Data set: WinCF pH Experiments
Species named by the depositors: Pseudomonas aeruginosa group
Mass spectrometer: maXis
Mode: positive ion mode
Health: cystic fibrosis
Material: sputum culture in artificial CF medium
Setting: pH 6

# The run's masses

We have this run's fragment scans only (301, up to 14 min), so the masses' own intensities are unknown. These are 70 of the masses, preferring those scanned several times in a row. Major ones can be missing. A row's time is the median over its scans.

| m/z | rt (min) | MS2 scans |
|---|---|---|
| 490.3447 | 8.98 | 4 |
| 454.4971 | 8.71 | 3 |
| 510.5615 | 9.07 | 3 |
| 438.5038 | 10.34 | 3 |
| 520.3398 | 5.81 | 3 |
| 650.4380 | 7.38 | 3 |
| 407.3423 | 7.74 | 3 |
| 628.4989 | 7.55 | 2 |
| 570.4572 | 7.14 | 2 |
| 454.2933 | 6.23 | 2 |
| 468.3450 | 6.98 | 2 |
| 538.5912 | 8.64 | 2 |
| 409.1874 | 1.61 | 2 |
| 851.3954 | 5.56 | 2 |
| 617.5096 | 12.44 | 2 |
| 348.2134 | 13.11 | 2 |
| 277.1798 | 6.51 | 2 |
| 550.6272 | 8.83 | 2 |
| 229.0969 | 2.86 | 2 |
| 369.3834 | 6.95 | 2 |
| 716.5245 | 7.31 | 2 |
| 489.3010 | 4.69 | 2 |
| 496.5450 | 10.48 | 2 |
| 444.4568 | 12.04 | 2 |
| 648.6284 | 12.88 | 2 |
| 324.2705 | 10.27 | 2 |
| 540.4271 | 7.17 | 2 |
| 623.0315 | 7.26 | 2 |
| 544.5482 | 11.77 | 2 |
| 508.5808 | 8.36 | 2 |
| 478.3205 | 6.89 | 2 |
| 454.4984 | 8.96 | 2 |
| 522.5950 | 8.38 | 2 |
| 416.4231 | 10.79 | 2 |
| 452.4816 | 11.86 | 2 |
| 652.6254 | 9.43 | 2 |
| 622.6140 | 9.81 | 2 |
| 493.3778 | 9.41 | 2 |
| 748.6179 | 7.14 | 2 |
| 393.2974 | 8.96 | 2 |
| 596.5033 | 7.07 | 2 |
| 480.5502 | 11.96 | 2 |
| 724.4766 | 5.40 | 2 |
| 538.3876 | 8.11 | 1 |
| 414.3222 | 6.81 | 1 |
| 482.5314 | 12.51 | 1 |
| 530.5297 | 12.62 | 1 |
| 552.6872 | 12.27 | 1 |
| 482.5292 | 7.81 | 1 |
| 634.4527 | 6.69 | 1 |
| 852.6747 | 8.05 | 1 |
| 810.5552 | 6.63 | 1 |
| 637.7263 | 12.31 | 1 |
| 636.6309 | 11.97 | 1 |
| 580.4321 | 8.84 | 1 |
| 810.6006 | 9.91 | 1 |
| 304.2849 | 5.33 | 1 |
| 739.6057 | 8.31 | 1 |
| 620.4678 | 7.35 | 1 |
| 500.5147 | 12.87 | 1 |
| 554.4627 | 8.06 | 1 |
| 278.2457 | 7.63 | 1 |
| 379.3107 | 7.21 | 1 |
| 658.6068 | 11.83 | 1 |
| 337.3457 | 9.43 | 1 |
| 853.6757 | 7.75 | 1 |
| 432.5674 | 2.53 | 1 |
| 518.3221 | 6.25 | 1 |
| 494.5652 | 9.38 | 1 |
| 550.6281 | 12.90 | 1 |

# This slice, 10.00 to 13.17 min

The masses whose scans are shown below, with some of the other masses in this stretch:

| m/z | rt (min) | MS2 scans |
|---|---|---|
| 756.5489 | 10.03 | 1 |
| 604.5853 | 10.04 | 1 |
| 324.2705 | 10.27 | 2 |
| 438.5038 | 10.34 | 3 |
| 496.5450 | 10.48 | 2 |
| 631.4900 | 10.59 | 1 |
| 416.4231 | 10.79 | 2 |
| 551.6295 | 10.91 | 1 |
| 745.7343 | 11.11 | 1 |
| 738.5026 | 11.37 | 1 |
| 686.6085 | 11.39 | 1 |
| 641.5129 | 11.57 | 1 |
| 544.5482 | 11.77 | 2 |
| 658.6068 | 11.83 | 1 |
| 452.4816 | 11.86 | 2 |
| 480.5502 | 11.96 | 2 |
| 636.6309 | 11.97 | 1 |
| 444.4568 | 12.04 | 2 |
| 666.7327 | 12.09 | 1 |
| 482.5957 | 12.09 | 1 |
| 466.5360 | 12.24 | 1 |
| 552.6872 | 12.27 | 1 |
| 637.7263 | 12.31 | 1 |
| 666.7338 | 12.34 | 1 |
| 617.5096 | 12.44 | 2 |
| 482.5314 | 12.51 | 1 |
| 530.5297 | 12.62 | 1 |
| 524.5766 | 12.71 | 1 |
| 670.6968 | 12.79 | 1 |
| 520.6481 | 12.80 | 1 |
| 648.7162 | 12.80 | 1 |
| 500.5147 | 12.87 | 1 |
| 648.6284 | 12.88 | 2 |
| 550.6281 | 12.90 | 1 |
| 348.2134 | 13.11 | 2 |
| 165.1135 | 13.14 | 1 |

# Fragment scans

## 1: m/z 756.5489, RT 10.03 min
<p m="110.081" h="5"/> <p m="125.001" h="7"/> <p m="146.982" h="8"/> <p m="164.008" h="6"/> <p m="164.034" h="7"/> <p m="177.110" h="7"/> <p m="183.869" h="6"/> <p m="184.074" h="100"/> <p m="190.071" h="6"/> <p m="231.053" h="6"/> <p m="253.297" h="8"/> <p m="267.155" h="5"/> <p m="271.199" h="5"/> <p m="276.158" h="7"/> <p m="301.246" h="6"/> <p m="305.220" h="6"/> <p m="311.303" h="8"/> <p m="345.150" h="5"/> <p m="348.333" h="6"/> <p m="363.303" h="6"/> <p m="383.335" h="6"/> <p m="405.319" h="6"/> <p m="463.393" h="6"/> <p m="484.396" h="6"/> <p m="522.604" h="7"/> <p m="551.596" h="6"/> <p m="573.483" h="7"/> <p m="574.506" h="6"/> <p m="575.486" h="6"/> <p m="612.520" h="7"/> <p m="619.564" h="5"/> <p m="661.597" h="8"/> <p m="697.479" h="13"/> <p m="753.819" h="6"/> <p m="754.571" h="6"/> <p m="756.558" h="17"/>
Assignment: A weak lead: PC 34:3, C42H78NO8P, [M+H]+.
Peak formulas, by exact mass:
  164.034 = C8H6NO3+
  184.074 = C5H15NO4P+
  190.071 = C7H12NO5+
  276.158 = C16H22NO3+
  619.564 = C40H75O4+
  697.479 = C39H70O8P+ loss of C3H9N
  756.558 = C42H79NO8P+ precursor

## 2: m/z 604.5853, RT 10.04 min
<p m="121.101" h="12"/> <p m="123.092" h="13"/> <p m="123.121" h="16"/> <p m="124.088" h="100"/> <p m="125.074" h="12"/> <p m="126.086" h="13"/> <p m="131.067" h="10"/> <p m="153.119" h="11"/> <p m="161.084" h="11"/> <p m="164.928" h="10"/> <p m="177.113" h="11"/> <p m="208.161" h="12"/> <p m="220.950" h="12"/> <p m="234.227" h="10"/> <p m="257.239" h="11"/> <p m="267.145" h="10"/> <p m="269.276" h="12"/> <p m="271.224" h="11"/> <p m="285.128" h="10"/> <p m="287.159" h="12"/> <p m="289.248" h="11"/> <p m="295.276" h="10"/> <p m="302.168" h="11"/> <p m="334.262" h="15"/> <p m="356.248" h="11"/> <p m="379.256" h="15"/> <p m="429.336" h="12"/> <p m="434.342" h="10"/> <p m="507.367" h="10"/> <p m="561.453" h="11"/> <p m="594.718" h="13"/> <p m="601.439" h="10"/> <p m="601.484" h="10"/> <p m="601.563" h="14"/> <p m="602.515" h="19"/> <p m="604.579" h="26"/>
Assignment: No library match. No formula scored well. Fragments with one fitting formula: 123.092 C7H11N2+, 121.101 C9H13+.

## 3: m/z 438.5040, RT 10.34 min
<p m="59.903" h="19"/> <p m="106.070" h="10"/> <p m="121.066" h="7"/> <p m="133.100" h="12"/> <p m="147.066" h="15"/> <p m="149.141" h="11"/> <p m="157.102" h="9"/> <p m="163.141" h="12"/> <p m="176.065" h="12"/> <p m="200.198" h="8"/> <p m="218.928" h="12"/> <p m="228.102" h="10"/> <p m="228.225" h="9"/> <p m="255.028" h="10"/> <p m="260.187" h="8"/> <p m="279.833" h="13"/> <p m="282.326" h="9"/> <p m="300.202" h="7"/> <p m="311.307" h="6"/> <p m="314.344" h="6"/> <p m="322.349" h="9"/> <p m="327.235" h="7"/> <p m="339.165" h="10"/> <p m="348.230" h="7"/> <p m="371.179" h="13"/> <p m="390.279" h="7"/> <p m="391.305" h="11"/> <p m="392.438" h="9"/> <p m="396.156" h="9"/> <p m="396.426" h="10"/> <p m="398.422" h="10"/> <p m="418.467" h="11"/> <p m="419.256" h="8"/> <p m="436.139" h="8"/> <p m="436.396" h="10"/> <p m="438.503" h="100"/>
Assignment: Tentative composition C30H64N+. A better scan would help confirm this. Some main peaks are unassigned, so the spectrum may be mixed.

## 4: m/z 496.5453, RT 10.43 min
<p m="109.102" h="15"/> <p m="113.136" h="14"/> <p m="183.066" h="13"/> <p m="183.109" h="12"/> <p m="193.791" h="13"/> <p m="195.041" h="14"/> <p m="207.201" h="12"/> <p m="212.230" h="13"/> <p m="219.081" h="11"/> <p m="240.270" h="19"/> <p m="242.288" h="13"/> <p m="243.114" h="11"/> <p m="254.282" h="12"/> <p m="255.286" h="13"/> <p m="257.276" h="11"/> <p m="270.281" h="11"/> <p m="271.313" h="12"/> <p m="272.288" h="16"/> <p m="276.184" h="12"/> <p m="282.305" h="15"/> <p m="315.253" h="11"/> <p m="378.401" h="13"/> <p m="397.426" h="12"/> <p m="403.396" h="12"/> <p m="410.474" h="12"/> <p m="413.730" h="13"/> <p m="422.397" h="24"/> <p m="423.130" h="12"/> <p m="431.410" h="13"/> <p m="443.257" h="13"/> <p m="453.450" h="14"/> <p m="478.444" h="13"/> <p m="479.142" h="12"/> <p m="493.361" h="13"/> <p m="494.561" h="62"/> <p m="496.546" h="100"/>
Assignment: Tentative composition C33H70NO+. A better scan would help confirm this. Some main peaks are unassigned, so the spectrum may be mixed.

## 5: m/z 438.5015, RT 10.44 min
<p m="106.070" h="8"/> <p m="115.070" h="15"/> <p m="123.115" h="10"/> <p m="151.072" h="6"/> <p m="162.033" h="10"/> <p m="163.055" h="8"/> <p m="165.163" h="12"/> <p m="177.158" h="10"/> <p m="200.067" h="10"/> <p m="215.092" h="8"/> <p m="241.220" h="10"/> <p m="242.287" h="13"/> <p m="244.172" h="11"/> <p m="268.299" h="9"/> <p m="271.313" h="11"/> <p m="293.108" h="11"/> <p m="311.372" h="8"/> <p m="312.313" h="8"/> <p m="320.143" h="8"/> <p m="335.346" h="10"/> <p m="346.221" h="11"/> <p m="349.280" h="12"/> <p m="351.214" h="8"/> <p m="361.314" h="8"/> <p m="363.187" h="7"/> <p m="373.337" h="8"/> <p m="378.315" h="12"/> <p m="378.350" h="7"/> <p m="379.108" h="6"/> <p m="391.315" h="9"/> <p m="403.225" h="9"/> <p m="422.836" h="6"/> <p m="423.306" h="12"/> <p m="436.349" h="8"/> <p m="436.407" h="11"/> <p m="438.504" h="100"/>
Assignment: Tentative composition C30H64N+. A better scan would help confirm this. Some main peaks are unassigned, so the spectrum may be mixed.

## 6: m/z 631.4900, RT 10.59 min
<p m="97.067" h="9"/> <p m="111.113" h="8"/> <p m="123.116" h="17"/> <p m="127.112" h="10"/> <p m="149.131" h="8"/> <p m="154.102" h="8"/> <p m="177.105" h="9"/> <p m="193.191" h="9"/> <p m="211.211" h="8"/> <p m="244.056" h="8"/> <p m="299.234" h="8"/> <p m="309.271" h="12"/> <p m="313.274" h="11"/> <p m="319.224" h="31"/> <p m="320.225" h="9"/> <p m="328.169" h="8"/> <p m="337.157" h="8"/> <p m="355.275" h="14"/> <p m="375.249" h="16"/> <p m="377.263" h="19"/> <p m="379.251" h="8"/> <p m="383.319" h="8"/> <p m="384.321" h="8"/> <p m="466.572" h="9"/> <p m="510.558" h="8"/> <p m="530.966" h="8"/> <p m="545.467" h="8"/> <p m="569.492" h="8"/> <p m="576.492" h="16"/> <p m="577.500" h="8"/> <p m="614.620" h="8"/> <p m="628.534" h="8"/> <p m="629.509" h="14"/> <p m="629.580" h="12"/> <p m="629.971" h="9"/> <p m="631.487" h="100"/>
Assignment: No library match. No formula scored well. Fragments with one fitting formula: 127.112 C8H15O+, 123.116 C9H15+.

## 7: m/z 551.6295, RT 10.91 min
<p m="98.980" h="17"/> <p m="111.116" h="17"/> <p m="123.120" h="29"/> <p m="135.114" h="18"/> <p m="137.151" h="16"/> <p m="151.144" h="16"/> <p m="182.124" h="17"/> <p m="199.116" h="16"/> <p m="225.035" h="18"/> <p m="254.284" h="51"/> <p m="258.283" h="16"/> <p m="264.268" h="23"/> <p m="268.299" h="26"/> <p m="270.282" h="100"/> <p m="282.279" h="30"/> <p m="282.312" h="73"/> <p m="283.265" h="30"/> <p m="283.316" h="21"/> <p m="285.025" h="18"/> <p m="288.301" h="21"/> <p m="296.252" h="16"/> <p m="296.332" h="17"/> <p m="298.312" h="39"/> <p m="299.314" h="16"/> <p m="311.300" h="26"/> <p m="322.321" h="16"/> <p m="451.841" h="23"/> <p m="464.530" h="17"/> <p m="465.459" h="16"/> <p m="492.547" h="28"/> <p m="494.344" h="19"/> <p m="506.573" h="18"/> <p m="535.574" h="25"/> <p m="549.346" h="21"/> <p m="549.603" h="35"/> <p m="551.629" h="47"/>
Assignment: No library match. No formula scored well. Precursor loses C2H7N to 506.573. Fragments with one fitting formula: 111.116 C8H15+.

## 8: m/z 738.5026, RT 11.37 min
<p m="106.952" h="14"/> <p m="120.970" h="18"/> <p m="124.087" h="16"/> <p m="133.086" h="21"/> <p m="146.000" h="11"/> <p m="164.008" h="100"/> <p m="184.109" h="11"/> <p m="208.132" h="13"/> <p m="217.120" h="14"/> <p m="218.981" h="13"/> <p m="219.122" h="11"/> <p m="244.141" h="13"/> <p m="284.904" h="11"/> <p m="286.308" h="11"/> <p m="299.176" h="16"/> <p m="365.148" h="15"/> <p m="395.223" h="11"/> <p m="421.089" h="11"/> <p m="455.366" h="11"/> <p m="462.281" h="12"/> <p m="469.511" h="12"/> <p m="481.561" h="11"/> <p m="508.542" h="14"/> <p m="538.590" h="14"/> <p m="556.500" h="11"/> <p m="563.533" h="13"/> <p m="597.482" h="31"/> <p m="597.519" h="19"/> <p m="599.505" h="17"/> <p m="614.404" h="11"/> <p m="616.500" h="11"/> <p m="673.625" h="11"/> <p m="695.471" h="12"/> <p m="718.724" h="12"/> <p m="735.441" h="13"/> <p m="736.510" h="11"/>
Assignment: Tentative composition C39H74NNaO8P+.
Peak formulas, by exact mass:
  106.952 = CO4P+
  146.000 = C4H5NO3P+
  164.008 = C2H8NNaO4P+
  208.132 = C12H18NO2+
  217.120 = C12H18NaO2+
  219.122 = C10H19O5+
  395.223 = C25H31O4+
  455.366 = C27H52O3P+
  508.542 = C34H70NO+
  597.482 = C37H66NaO4+
  597.519 = C38H70NaO3+

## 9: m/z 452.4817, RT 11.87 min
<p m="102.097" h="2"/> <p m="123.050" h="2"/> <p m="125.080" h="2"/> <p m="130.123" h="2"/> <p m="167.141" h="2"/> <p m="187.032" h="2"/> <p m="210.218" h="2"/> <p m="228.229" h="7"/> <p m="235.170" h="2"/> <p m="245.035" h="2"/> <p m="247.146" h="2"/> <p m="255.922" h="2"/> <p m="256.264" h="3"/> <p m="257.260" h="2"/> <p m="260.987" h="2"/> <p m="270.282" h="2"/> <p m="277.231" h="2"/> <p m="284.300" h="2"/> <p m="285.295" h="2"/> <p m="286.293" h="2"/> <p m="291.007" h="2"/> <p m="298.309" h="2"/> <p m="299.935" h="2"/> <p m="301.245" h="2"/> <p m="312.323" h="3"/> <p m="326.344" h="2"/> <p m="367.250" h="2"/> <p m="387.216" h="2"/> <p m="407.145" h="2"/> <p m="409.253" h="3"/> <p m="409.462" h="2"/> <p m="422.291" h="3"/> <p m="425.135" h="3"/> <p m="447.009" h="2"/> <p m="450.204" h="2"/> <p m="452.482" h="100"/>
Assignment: Tentative composition C30H62NO+. A better scan would help confirm this.

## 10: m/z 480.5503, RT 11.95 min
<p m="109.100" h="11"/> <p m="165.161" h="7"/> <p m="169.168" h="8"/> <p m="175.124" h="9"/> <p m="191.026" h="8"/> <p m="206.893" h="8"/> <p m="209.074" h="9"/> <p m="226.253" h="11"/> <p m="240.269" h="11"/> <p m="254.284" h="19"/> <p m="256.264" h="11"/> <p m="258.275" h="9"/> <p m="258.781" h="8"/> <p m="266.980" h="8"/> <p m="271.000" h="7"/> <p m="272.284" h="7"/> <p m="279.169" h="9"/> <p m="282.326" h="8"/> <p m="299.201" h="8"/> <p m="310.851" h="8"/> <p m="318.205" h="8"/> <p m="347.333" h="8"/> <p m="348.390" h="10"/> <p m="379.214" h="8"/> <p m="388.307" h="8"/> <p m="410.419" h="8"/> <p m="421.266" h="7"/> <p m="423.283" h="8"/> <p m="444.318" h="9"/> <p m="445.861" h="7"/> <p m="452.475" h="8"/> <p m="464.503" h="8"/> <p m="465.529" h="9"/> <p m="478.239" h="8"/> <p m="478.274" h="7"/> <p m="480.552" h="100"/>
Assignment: Tentative composition C33H70N+.

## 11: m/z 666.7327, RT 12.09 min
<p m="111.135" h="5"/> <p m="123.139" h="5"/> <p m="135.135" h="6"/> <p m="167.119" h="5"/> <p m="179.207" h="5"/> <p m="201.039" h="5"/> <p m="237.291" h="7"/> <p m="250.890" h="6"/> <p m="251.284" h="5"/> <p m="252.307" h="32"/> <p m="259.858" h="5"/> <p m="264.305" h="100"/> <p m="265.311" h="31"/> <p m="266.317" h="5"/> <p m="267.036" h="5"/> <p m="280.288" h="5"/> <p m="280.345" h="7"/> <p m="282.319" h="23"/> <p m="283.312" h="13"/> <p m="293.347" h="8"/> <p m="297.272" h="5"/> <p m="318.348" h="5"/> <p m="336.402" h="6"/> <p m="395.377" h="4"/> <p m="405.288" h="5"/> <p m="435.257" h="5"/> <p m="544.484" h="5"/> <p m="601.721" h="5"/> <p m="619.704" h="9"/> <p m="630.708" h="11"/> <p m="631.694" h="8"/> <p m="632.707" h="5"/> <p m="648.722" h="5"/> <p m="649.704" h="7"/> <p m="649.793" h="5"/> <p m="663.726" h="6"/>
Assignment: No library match. No formula scored well. Precursor loses 2 H2O to 630.708. Fragments with one fitting formula: 167.119 C9H15N2O+.

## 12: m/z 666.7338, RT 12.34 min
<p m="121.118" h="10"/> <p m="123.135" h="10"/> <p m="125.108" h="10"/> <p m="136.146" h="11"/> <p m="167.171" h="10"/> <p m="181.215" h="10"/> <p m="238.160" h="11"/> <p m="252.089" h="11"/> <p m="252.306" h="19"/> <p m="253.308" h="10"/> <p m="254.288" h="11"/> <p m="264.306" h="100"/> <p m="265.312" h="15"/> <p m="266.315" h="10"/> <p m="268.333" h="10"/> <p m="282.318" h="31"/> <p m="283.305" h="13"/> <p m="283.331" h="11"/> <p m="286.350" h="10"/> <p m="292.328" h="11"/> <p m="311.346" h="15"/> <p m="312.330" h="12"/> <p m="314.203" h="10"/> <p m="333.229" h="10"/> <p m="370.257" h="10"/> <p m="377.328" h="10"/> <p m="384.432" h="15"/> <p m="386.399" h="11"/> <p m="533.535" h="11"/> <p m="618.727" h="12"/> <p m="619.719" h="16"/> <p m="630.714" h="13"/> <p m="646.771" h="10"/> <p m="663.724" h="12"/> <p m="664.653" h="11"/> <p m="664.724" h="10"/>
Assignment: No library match. No formula scored well. Precursor loses 2 H2O to 630.714, CH4S to 618.727.

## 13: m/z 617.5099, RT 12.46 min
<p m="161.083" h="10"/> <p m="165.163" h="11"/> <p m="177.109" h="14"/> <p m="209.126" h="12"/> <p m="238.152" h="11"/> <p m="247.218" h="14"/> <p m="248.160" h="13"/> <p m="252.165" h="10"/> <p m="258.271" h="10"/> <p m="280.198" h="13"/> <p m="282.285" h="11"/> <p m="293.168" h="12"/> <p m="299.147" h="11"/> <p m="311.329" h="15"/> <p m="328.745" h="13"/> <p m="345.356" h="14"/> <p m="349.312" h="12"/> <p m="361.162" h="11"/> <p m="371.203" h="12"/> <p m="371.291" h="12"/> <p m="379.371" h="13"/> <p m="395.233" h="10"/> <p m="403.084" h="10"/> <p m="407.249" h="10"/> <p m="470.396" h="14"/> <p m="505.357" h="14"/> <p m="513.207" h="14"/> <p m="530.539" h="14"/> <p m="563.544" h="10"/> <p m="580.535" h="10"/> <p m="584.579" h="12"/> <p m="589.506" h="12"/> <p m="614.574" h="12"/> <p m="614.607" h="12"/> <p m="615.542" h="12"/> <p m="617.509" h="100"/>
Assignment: Tentative composition C37H70NaO5+. Another ion of the same compound would help confirm this.

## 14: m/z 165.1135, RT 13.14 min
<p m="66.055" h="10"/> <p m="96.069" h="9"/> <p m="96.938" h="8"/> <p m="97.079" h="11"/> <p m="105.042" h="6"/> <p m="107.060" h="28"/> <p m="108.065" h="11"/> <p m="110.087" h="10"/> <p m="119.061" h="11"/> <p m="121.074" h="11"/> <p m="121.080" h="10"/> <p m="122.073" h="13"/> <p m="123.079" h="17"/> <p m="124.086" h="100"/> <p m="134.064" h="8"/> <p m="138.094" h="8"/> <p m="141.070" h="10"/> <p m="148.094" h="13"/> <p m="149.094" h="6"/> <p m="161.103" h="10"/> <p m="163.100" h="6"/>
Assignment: Composition C8H13N4+; not identified further.
Peak formulas, by exact mass:
  107.060 = C6H7N2+ loss of C2H6N2
  123.079 = C6H9N3+•
  124.086 = C6H10N3+ loss of C2H3N

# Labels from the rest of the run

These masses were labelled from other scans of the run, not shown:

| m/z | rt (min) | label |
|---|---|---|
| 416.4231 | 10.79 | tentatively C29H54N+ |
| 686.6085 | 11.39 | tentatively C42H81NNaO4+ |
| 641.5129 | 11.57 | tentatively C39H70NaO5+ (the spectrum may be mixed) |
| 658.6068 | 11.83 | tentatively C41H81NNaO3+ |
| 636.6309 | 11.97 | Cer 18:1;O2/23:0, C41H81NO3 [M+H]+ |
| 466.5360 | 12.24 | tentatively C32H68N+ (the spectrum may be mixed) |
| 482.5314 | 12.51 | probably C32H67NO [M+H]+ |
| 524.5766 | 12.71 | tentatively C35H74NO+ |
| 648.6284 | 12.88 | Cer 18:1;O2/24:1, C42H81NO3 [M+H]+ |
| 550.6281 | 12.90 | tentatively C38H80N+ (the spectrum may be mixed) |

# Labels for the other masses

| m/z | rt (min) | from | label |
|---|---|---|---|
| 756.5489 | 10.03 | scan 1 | tentatively PC 34:3, C42H78NO8P [M+H]+ |
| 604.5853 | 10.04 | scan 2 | unknown |
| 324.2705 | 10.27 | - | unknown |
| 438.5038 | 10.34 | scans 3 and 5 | tentatively C30H64N+ (the spectrum may be mixed) |
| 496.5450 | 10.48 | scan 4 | tentatively C33H70NO+ (the spectrum may be mixed) |
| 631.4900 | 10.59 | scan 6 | unknown |
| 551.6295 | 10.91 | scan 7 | unknown |
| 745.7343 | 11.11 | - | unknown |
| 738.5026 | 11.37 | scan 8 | tentatively C39H74NNaO8P+ |
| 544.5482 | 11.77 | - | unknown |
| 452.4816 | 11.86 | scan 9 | tentatively C30H62NO+ |
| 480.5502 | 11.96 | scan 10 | tentatively C33H70N+ |
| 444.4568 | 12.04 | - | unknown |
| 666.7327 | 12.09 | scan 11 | unknown |
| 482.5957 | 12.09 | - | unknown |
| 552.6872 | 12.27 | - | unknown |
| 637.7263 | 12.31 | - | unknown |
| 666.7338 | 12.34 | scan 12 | unknown |
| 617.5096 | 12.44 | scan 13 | tentatively C37H70NaO5+ |
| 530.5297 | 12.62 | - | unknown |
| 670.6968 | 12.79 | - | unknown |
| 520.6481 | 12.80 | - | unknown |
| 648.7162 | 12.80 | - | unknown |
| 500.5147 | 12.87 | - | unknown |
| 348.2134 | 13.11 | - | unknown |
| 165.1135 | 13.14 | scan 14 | C8H13N4+ |